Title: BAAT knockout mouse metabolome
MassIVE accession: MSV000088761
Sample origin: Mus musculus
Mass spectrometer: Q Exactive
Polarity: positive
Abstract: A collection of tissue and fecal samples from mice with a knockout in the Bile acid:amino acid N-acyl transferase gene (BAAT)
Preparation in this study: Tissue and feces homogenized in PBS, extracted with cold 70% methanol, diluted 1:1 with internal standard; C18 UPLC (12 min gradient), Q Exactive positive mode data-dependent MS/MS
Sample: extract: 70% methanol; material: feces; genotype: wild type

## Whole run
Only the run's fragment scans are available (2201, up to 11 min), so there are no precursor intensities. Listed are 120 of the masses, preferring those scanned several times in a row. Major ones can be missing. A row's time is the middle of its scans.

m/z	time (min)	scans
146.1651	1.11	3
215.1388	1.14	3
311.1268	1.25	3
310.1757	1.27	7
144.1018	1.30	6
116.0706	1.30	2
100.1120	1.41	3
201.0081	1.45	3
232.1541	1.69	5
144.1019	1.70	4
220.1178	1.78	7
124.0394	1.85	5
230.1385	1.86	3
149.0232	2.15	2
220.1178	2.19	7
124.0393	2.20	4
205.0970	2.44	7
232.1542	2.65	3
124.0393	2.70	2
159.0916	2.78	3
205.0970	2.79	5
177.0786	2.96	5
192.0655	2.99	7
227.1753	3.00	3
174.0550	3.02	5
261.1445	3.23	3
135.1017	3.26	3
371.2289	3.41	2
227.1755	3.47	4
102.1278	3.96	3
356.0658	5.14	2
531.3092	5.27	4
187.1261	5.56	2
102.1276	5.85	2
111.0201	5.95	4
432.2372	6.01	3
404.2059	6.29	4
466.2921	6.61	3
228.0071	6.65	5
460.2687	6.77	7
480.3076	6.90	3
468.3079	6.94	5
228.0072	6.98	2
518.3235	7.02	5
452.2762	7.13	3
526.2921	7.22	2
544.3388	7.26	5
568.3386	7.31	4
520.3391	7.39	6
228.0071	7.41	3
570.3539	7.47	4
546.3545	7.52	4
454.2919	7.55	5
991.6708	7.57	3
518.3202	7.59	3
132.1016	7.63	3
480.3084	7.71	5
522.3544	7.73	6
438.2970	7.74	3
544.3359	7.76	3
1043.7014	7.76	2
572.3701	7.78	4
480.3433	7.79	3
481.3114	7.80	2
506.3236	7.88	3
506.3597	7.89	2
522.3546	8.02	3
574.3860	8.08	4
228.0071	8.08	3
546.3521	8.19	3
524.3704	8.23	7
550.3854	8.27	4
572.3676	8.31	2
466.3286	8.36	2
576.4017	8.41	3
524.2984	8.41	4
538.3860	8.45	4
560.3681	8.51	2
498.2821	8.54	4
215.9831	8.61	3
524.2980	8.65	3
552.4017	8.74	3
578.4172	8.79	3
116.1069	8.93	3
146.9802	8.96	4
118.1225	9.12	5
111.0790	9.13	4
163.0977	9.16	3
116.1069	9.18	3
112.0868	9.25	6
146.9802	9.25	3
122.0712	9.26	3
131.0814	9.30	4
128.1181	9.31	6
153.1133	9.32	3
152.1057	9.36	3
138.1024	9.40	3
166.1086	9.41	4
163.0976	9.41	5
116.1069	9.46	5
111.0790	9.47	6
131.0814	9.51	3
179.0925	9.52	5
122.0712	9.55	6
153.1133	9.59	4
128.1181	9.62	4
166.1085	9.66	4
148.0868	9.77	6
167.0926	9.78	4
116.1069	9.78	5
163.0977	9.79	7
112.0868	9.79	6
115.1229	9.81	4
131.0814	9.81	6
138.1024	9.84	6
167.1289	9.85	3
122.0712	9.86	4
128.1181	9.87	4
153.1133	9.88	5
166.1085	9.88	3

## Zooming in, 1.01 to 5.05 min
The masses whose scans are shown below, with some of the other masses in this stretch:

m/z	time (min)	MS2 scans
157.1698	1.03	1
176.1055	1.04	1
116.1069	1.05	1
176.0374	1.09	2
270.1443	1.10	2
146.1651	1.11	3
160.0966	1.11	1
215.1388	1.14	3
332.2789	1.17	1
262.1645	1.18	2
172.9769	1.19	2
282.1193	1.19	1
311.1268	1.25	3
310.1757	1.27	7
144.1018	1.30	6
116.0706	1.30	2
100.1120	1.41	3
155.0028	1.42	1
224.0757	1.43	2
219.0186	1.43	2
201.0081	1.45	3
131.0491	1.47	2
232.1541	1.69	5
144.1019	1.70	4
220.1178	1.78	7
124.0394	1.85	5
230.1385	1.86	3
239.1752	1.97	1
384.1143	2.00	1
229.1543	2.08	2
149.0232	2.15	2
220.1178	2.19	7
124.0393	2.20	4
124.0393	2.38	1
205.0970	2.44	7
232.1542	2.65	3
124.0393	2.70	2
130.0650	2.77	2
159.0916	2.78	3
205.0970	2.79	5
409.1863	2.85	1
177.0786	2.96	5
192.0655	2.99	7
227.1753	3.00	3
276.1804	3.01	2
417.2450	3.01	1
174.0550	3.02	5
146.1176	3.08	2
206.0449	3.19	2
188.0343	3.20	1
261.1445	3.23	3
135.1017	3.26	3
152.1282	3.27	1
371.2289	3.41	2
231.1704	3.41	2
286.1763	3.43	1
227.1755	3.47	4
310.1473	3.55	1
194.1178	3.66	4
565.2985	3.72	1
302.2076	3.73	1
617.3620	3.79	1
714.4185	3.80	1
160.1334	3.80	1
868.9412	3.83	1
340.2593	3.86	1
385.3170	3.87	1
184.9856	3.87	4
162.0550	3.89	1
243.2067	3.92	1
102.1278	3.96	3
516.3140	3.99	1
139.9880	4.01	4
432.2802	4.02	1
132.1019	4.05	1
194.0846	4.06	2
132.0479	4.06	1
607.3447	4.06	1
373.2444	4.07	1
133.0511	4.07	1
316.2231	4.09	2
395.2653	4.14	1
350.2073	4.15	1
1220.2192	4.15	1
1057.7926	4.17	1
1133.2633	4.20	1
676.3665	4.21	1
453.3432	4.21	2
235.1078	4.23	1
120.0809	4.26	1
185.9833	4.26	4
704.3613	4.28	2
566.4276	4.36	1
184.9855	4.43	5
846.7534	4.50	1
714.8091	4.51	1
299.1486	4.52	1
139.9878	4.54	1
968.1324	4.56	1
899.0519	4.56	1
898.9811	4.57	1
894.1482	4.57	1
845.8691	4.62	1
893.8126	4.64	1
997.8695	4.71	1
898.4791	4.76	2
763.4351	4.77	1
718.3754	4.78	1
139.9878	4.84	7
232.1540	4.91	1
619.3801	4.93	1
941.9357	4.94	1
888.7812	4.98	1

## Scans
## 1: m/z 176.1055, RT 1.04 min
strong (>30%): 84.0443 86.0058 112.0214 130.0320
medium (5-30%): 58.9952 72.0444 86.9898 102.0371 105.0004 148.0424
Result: Small ions: 84.0443 C4H6NO+, 72.0444 C3H6NO+. No formula scored well. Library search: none.

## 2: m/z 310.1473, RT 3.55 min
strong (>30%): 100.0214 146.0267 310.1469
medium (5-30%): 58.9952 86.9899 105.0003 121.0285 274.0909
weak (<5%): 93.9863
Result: Tentative formulas, best first: C16H24NO3S+ 0.62. Top candidate: [M+H]+ of C16H23NO3S. Under C16H24NO3S+: assigned ions: 146.0267 C5H8NO2S+, 121.0285 C7H5O2+, 105.0003 C3H5O2S+, 100.0214 C4H6NS+, 86.9899 C3H3OS+, 58.9952 C2H3S+. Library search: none.

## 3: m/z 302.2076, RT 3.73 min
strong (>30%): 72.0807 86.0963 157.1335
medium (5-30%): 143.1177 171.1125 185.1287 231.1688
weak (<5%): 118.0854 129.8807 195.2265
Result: [M+H]+ of C14H27N3O4; a weak lead is Ala-Ile-Val, CCC(C)C(NC(=O)C(C)N)C(=O)NC(C(=O)O)C(C)C or something close to it. (p = 0.57).
Fragment ions:
  185.1287: C9H17N2O2+
  171.1125: C8H15N2O2+
  157.1335: C8H17N2O+
  143.1177: C7H15N2O+
  118.0854: C5H12NO2+
  86.0963: C5H12N+
  72.0807: C4H10N+

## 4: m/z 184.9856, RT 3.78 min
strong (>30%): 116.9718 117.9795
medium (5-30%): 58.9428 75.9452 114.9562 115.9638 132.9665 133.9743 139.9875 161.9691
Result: Reads as inorganic or metal-containing ion. (p = 0.80)

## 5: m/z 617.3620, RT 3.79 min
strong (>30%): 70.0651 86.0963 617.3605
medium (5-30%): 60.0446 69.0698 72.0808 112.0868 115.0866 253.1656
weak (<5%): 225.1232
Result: Ion formula probably C26H49N8O9+. (p = 0.79).
Fragment ions:
  617.3605: C26H49N8O9+ precursor
  253.1656: C12H21N4O2+
  225.1232: C11H17N2O3+
  115.0866: C5H11N2O+
  112.0868: C5H10N3+
  86.0963: C5H12N+
  72.0808: C4H10N+
  70.0651: C4H8N+
  69.0698: C5H9+
  60.0446: C2H6NO+

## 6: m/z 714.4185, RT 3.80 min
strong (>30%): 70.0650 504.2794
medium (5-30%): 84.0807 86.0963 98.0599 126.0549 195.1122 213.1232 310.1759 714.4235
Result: Small ions: 126.0549 C6H8NO2+, 98.0599 C5H8NO+, 86.0963 C5H12N+, 84.0807 C5H10N+, 70.0650 C4H8N+. No formula scored well. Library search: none.

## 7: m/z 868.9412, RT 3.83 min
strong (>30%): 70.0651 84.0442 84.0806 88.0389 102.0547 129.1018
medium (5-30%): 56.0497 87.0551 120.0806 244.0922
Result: Small ions: 129.1018 C6H13N2O+, 120.0806 C8H10N+, 102.0547 C4H8NO2+, 88.0389 C3H6NO2+, 87.0551 C3H7N2O+, 84.0806 C5H10N+, 84.0442 C4H6NO+, 70.0651 C4H8N+, 56.0497 C3H6N+. No formula scored well. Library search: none.

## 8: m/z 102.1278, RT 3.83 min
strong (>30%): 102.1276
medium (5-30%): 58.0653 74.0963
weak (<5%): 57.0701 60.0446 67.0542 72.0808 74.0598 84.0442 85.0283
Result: Tentatively Triethylamine, CCN(CC)CC (C6H15N, [M+H]+). (p = 0.55).
Fragment ions:
  102.1276: C6H16N+ precursor
  74.0963: C4H12N+ (loss of C2H4)
  72.0808: C4H10N+ (loss of C2H6)
  58.0653: C3H8N+ (loss of C3H8)
  57.0701: C4H9+ (loss of C2H7N)
Structure candidates for C6H15N [M+H]+, most likely first:
  Triethylamine, CCN(CC)CC, p=55%
  not listed, p=45%

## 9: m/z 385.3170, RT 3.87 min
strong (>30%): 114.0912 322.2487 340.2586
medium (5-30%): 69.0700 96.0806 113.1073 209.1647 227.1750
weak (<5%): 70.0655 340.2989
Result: Mass differences fit C2H7N to 340.2586. Tentative formulas, best first: C20H41N4O3+ 0.77. Top candidate: [M+H]+ of C20H40N4O3. Under C20H41N4O3+: assigned ions: 340.2586 C18H34N3O3+, 322.2487 C18H32N3O2+, 227.1750 C12H23N2O2+, 209.1647 C12H21N2O+, 114.0912 C6H12NO+, 113.1073 C6H13N2+, 96.0806 C6H10N+, 69.0700 C5H9+. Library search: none.

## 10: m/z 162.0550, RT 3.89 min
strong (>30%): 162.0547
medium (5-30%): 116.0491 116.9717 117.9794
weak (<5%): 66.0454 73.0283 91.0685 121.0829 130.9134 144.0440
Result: The ion is C9H8NO2+. A better scan would help confirm this.

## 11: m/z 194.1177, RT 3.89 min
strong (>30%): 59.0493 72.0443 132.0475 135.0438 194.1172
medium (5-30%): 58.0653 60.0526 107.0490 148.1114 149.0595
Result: Ion formula probably C11H16NO2+. (p = 0.76).
Fragment ions:
  194.1172: C11H16NO2+ precursor
  149.0595: C9H9O2+ (loss of C2H7N)
  148.1114: C10H14N+ (loss of CH2O2)
  135.0438: C8H7O2+ (loss of C3H9N)
  107.0490: C7H7O+ (loss of C4H9NO)
  72.0443: C3H6NO+
  59.0493: C3H7O+
  58.0653: C3H8N+

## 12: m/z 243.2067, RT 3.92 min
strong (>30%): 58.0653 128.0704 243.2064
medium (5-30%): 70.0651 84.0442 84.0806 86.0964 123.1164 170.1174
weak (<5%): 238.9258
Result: Ion formula probably C13H27N2O2+. (p = 0.66).
Fragment ions:
  243.2064: C13H27N2O2+ precursor
  170.1174: C9H16NO2+ (loss of C4H11N)
  128.0704: C6H10NO2+
  123.1164: C9H15+
  86.0964: C5H12N+
  84.0806: C5H10N+
  84.0442: C4H6NO+
  70.0651: C4H8N+
  58.0653: C3H8N+
Structure candidates for C13H26N2O2 [M+H]+, most likely first:
  propan-2-yl N-(2,2,6,6-tetramethylpiperidin-4-yl)carbamate, CC(C)OC(=O)NC1CC(C)(C)NC(C)(C)C1, p=7%
  CCCOC(=O)NC1CC(C)(C)NC(C)(C)C1 (in silico), p=3%
  not listed, p=90%

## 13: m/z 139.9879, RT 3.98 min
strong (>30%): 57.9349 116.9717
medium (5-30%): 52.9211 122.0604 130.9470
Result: Reads as inorganic or metal-containing ion. A better scan would help confirm this. (p = 0.78)

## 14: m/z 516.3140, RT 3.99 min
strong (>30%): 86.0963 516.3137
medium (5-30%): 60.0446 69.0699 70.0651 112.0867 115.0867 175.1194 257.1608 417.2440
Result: Likely formula C22H41N7O7 ([M+H]+, ion C22H42N7O7+). (p = 0.85).
Fragment ions:
  516.3137: C22H42N7O7+ precursor
  417.2440: C17H33N6O6+ (loss of C5H9NO)
  257.1608: C11H21N4O3+
  175.1194: C6H15N4O2+
  115.0867: C5H11N2O+
  112.0867: C5H10N3+
  86.0963: C5H12N+
  70.0651: C4H8N+
  69.0699: C5H9+
  60.0446: C2H6NO+

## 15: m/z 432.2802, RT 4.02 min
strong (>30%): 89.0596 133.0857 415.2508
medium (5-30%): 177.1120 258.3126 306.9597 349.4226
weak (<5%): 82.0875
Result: Likely Nonaethylene glycol, OCCOCCOCCOCCOCCOCCOCCOCCOCCO (C18H38O10, [M+NH4]+). (p = 0.87).
Fragment ions:
  177.1120: C8H17O4+ (*CCOCCOCCOCCO)
  133.0857: C6H13O3+ (*CCOCCOCCO)
  89.0596: C4H9O2+ (*CCOCCO)
Structure candidates for C18H38O10 [M+NH4]+, most likely first:
  Nonaethylene glycol, OCCOCCOCCOCCOCCOCCOCCOCCOCCO, p=87%
  not listed, p=13%

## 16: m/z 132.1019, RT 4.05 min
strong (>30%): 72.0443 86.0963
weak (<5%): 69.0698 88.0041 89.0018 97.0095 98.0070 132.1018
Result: [M+H]+ of C6H13NO2; a weak lead is Leucine, CC(C)CC(N)C(=O)O or something close to it. (p = 0.68).
Fragment ions:
  132.1018: C6H14NO2+ precursor
  86.0963: C5H12N+ (loss of CH2O2)
  72.0443: C3H6NO+ (loss of C3H8O)

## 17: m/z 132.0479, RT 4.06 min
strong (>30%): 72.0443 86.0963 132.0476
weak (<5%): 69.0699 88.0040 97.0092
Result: Small ions: 72.0443 C3H6NO+. No formula scored well. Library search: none.

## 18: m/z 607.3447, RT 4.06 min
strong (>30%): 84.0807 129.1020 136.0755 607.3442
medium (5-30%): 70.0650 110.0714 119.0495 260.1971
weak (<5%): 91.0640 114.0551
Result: Ion formula probably C29H47N6O8+. This ion alone may not settle the call. (p = 0.65).
Fragment ions:
  607.3442: C29H47N6O8+ precursor
  260.1971: C12H26N3O3+
  136.0755: C8H10NO+
  129.1020: C6H13N2O+
  119.0495: C8H7O+
  114.0551: C5H8NO2+
  110.0714: C5H8N3+
  84.0807: C5H10N+
  70.0650: C4H8N+

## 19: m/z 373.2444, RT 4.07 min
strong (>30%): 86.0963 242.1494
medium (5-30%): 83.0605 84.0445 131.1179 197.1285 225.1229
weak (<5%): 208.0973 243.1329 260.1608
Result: [M+H]+ of C17H32N4O5; a weak lead is Gln-Leu-Ile, CCC(C)C(NC(=O)C(CC(C)C)NC(=O)C(N)CCC(N)=O)C(=O)O or something close to it. (p = 0.51).
Fragment ions:
  260.1608: C11H22N3O4+
  242.1494: C11H20N3O3+
  225.1229: C11H17N2O3+
  197.1285: C10H17N2O2+
  131.1179: C6H15N2O+
  86.0963: C5H12N+
  84.0445: C4H6NO+
  83.0605: C4H7N2+

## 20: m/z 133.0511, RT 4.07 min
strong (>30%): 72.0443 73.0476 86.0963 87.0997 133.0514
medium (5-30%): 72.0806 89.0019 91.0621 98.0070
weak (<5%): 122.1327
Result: Small ions: 72.0806 C4H10N+, 72.0443 C3H6NO+. No formula scored well. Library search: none.

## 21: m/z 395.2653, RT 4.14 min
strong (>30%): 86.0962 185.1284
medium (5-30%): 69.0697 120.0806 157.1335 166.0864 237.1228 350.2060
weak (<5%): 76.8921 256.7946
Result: Small ions: 166.0864 C9H12NO2+, 157.1335 C8H17N2O+, 120.0806 C8H10N+, 86.0962 C5H12N+, 69.0697 C5H9+. Tentative formulas, best first: C20H35N4O4+ 0.38. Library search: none.

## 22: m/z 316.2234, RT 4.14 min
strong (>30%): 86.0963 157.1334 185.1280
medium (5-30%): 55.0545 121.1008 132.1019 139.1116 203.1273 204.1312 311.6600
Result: Likely formula C15H29N3O4 ([M+H]+, ion C15H30N3O4+). (p = 0.81).
Fragment ions:
  203.1273: C10H19O4+
  185.1280: C9H17N2O2+
  157.1334: C8H17N2O+
  139.1116: C9H15O+
  132.1019: C6H14NO2+
  121.1008: C9H13+
  86.0963: C5H12N+
  55.0545: C4H7+

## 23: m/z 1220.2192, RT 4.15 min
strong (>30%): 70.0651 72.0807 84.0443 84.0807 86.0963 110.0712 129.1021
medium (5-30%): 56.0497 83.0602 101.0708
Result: Small ions: 129.1021 C6H13N2O+, 110.0712 C5H8N3+, 101.0708 C4H9N2O+, 86.0963 C5H12N+, 84.0807 C5H10N+, 84.0443 C4H6NO+, 83.0602 C4H7N2+, 72.0807 C4H10N+, 70.0651 C4H8N+, 56.0497 C3H6N+. No formula scored well. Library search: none.

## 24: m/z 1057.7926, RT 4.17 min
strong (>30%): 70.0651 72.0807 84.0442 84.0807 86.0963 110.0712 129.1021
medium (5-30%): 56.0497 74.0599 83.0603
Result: Small ions: 129.1021 C6H13N2O+, 110.0712 C5H8N3+, 86.0963 C5H12N+, 84.0807 C5H10N+, 84.0442 C4H6NO+, 83.0603 C4H7N2+, 74.0599 C3H8NO+, 72.0807 C4H10N+, 70.0651 C4H8N+, 56.0497 C3H6N+. No formula scored well. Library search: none.

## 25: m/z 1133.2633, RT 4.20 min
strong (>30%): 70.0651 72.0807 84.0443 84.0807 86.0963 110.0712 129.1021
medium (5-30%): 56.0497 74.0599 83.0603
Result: Small ions: 129.1021 C6H13N2O+, 110.0712 C5H8N3+, 86.0963 C5H12N+, 84.0807 C5H10N+, 84.0443 C4H6NO+, 83.0603 C4H7N2+, 74.0599 C3H8NO+, 72.0807 C4H10N+, 70.0651 C4H8N+, 56.0497 C3H6N+. No formula scored well. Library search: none.

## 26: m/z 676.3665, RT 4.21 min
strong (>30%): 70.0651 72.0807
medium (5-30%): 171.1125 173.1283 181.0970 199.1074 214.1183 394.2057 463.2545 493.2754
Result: Likely formula C32H49N7O9 ([M+H]+, ion C32H50N7O9+). (p = 0.85).
Fragment ions:
  493.2754: C23H37N6O6+
  463.2545: C23H35N4O6+
  394.2057: C17H32NO9+
  214.1183: C9H16N3O3+
  199.1074: C9H15N2O3+
  181.0970: C9H13N2O2+
  173.1283: C8H17N2O2+
  171.1125: C8H15N2O2+
  72.0807: C4H10N+
  70.0651: C4H8N+

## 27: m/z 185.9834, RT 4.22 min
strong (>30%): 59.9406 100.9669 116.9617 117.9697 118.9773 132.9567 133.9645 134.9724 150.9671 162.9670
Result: Reads as inorganic or metal-containing ion. (p = 0.80)

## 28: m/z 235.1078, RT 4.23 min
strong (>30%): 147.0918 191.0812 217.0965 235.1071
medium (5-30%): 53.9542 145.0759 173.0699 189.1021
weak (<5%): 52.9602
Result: Tentatively 4-(2-hydroxyethyl)-6,7-dimethyl-1H-quinoxaline-2,3-dione, Cc1cc2[nH]c(=O)c(=O)n(CCO)c2cc1C (C12H14N2O3, [M+H]+). (p = 0.58).
Fragment ions:
  235.1071: C12H15N2O3+ precursor
  217.0965: C12H13N2O2+ (loss of H2O)
  191.0812: C10H11N2O2+ (loss of C2H4O)
  189.1021: C11H13N2O+ (loss of CH2O2)
  173.0699: C10H9N2O+ (loss of C2H6O2)
  147.0918: C9H11N2+ (loss of C3H4O3)
  145.0759: C9H9N2+ (loss of C3H6O3)
Structure candidates for C12H14N2O3 [M+H]+, most likely first:
  4-(2-hydroxyethyl)-6,7-dimethyl-1H-quinoxaline-2,3-dione, Cc1cc2[nH]c(=O)c(=O)n(CCO)c2cc1C, p=58%
  not listed, p=42%

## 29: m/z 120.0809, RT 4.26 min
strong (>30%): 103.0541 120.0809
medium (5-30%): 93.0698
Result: The ion is C8H10N+. A better scan would help confirm this. (p = 0.95).
Fragment ions:
  120.0809: C8H10N+ precursor
  103.0541: C8H7+ (loss of NH3)
  93.0698: C7H9+ (loss of HCN)

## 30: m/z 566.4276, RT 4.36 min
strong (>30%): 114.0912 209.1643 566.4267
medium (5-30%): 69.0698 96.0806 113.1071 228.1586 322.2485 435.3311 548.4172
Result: Tentatively O=C1CCCCCNC(=O)CCCCCNC(=O)CCCCCNC(=O)CCCCCNC(=O)CCCCCN1 (C30H55N5O5, [M+H]+). (p = 0.57).
Fragment ions:
  566.4267: C30H56N5O5+ precursor
  548.4172: C30H54N5O4+ (loss of H2O)
  435.3311: C24H43N4O3+
  322.2485: C18H32N3O2+
  228.1586: C12H22NO3+
  209.1643: C12H21N2O+
  114.0912: C6H12NO+
  113.1071: C6H13N2+
  96.0806: C6H10N+
  69.0698: C5H9+
Structure candidates for C30H55N5O5 [M+H]+, most likely first:
  O=C1CCCCCNC(=O)CCCCCNC(=O)CCCCCNC(=O)CCCCCNC(=O)CCCCCN1, p=57%
  not listed, p=43%

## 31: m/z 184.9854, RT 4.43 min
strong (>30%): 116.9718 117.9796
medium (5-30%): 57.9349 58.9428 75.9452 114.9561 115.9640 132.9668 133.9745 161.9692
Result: Reads as inorganic or metal-containing ion. (p = 0.80)

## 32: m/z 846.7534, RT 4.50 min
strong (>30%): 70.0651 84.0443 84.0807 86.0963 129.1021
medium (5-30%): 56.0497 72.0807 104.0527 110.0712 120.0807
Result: Ion formula probably C53H100NO6+. (p = 0.80).
Fragment ions:
  120.0807: C8H10N+
  86.0963: C5H12N+
  84.0807: C5H10N+
  84.0443: C4H6NO+
  72.0807: C4H10N+
  70.0651: C4H8N+
  56.0497: C3H6N+

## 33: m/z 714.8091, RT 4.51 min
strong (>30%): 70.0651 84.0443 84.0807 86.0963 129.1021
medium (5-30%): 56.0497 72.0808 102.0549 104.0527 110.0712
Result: Small ions: 129.1021 C6H13N2O+, 110.0712 C5H8N3+, 102.0549 C4H8NO2+, 86.0963 C5H12N+, 84.0807 C5H10N+, 84.0443 C4H6NO+, 72.0808 C4H10N+, 70.0651 C4H8N+, 56.0497 C3H6N+. No formula scored well. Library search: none.

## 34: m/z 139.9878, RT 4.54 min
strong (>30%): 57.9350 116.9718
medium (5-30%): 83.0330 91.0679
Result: Reads as inorganic or metal-containing ion. A better scan would help confirm this. (p = 0.78)

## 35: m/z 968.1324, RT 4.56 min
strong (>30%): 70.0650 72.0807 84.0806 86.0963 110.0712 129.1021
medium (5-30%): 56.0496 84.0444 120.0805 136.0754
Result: Small ions: 136.0754 C8H10NO+, 129.1021 C6H13N2O+, 120.0805 C8H10N+, 110.0712 C5H8N3+, 86.0963 C5H12N+, 84.0806 C5H10N+, 84.0444 C4H6NO+, 72.0807 C4H10N+, 70.0650 C4H8N+, 56.0496 C3H6N+. No formula scored well. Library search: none.

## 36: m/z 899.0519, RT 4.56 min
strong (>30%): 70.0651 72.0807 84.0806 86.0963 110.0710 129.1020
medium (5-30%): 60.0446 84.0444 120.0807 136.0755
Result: Small ions: 136.0755 C8H10NO+, 129.1020 C6H13N2O+, 120.0807 C8H10N+, 110.0710 C5H8N3+, 86.0963 C5H12N+, 84.0806 C5H10N+, 84.0444 C4H6NO+, 72.0807 C4H10N+, 70.0651 C4H8N+, 60.0446 C2H6NO+. No formula scored well. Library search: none.

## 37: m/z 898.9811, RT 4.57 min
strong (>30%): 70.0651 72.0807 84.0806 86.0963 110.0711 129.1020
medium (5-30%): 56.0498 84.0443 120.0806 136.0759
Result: Small ions: 136.0759 C8H10NO+, 129.1020 C6H13N2O+, 120.0806 C8H10N+, 110.0711 C5H8N3+, 86.0963 C5H12N+, 84.0806 C5H10N+, 84.0443 C4H6NO+, 72.0807 C4H10N+, 70.0651 C4H8N+, 56.0498 C3H6N+. No formula scored well. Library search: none.

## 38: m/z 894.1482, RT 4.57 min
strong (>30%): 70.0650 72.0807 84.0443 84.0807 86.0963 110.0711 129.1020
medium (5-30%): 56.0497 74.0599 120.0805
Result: Small ions: 129.1020 C6H13N2O+, 120.0805 C8H10N+, 110.0711 C5H8N3+, 86.0963 C5H12N+, 84.0807 C5H10N+, 84.0443 C4H6NO+, 74.0599 C3H8NO+, 72.0807 C4H10N+, 70.0650 C4H8N+, 56.0497 C3H6N+. No formula scored well. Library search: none.

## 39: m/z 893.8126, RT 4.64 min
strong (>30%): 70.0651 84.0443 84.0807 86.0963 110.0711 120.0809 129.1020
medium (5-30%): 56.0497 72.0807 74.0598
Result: Small ions: 129.1020 C6H13N2O+, 120.0809 C8H10N+, 110.0711 C5H8N3+, 86.0963 C5H12N+, 84.0807 C5H10N+, 84.0443 C4H6NO+, 74.0598 C3H8NO+, 72.0807 C4H10N+, 70.0651 C4H8N+, 56.0497 C3H6N+. No formula scored well. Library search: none.

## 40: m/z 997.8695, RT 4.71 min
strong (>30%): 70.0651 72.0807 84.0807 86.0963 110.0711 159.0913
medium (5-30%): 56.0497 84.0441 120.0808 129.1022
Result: Small ions: 159.0913 C10H11N2+, 129.1022 C6H13N2O+, 120.0808 C8H10N+, 110.0711 C5H8N3+, 86.0963 C5H12N+, 84.0807 C5H10N+, 84.0441 C4H6NO+, 72.0807 C4H10N+, 70.0651 C4H8N+, 56.0497 C3H6N+. No formula scored well. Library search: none.

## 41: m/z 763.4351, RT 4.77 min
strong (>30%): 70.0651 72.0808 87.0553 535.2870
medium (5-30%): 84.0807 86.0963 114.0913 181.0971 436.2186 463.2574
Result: Small ions: 114.0913 C6H12NO+, 87.0553 C3H7N2O+, 86.0963 C5H12N+, 84.0807 C5H10N+, 72.0808 C4H10N+, 70.0651 C4H8N+. No formula scored well. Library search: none.

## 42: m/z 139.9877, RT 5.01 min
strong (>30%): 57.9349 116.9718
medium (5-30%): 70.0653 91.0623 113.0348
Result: Reads as inorganic or metal-containing ion. A better scan would help confirm this. (p = 0.78)

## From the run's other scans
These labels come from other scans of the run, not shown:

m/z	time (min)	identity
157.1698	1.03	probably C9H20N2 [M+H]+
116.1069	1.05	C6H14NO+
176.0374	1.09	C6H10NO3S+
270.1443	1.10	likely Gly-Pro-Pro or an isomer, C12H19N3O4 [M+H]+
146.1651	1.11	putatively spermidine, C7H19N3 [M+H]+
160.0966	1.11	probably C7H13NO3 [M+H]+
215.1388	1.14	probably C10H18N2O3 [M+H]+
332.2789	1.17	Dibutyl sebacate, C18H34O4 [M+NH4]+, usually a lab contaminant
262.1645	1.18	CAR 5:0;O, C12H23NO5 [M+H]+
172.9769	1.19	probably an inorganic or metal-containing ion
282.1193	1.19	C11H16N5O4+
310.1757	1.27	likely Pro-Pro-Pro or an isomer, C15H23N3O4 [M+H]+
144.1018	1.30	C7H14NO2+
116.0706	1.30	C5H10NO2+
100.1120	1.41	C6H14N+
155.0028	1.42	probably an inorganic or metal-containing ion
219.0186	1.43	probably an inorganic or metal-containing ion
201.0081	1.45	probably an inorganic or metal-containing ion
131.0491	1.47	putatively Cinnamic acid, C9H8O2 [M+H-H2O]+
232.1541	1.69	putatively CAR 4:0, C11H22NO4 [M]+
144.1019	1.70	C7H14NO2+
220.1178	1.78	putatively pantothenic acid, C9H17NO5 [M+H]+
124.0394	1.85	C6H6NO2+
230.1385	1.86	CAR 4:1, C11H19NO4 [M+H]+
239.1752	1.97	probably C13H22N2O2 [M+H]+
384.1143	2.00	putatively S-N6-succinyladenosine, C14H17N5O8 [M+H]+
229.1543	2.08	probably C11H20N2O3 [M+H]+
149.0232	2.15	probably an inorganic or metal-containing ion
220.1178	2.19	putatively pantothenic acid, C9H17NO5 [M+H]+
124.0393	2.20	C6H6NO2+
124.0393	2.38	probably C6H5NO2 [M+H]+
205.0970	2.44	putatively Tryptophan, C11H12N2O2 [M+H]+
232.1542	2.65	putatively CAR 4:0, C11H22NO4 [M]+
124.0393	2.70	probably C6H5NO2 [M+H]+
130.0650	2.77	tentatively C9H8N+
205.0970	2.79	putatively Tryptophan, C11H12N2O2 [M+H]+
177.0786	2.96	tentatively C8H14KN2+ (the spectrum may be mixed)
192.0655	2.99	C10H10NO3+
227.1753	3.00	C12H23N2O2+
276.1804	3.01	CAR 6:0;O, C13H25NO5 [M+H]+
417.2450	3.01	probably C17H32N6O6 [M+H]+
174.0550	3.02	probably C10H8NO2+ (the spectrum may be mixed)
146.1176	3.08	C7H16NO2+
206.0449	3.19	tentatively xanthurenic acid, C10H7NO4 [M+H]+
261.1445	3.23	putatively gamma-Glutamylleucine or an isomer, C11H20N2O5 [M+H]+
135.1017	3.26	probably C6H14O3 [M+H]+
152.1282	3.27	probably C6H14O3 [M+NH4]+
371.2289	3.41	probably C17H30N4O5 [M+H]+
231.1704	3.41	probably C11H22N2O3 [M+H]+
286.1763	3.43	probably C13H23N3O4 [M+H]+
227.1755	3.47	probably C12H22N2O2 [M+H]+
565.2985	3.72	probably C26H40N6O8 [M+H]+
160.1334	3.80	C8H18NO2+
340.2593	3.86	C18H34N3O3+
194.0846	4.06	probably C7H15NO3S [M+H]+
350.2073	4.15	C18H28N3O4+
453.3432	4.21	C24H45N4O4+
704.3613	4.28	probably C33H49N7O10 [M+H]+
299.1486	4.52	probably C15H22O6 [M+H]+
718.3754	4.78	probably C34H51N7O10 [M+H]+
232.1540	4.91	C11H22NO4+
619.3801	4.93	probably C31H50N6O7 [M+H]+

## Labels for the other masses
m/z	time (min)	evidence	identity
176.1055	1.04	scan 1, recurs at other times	unlabelled (perhaps background, or a peak's tail)
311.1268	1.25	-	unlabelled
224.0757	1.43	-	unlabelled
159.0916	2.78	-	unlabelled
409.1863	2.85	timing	probably [2M+H]+ of the molecule that gives 205.0970 (putatively Tryptophan)
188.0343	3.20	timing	probably [M+H-H2O]+ of the molecule that gives 206.0449 (tentatively xanthurenic acid)
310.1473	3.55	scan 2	unlabelled
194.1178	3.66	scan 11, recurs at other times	tentatively C11H16NO2+ (perhaps background, or a peak's tail)
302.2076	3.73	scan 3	tentatively Ala-Ile-Val or an isomer, C14H27N3O4 [M+H]+
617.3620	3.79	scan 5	tentatively C26H49N8O9+
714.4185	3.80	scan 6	unlabelled
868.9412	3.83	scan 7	unlabelled
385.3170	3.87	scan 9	unlabelled
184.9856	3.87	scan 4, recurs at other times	probably an inorganic or metal-containing ion (perhaps background, or a peak's tail)
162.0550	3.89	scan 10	probably C9H8NO2+
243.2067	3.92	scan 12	tentatively C13H27N2O2+
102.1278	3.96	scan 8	tentatively Triethylamine, C6H15N [M+H]+, usually a lab contaminant
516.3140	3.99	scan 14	probably C22H41N7O7 [M+H]+
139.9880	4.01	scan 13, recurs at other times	probably an inorganic or metal-containing ion (perhaps background, or a peak's tail)
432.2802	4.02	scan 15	likely Nonaethylene glycol, C18H38O10 [M+NH4]+, usually a lab contaminant
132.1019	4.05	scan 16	tentatively Leucine or an isomer, C6H13NO2 [M+H]+
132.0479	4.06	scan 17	unlabelled
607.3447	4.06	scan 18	tentatively C29H47N6O8+
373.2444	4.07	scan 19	tentatively Gln-Leu-Ile or an isomer, C17H32N4O5 [M+H]+
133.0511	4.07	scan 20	unlabelled
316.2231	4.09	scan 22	probably C15H29N3O4 [M+H]+
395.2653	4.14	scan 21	unlabelled
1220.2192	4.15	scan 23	unlabelled
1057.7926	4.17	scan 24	unlabelled
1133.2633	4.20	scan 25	unlabelled
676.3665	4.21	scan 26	probably C32H49N7O9 [M+H]+
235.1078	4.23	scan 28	tentatively 4-(2-hydroxyethyl)-6,7-dimethyl-1H-quinoxaline-2,3-dione, C12H14N2O3 [M+H]+
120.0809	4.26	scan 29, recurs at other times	probably C8H10N+ (perhaps background, or a peak's tail)
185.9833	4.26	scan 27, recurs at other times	probably an inorganic or metal-containing ion (perhaps background, or a peak's tail)
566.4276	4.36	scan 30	tentatively O=C1CCCCCNC(=O)CCCCCNC(=O)CCCCCNC(=O)CCCCCNC(=O)CCCCCN1, C30H55N5O5 [M+H]+, usually a lab contaminant
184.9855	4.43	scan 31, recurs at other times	probably an inorganic or metal-containing ion (perhaps background, or a peak's tail)
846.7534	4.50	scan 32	tentatively C53H100NO6+
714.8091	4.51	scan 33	unlabelled
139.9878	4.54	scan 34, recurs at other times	probably an inorganic or metal-containing ion (perhaps background, or a peak's tail)
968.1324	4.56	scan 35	unlabelled
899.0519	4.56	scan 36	unlabelled
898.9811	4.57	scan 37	unlabelled
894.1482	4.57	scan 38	unlabelled
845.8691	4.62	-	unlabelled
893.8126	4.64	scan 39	unlabelled
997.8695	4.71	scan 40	unlabelled
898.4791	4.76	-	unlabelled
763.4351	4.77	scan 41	unlabelled
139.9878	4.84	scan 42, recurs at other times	probably an inorganic or metal-containing ion (perhaps background, or a peak's tail)
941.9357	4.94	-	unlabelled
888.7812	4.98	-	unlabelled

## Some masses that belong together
- At 2.79 min, 2 masses probably come from one molecule, putatively Tryptophan (C11H12N2O2): 205.0970 [M+H]+ and 409.1863 [2M+H]+.
- At 3.19 min, 2 masses probably come from one molecule, tentatively xanthurenic acid (C10H7NO4): 206.0449 [M+H]+ and 188.0343 [M+H-H2O]+.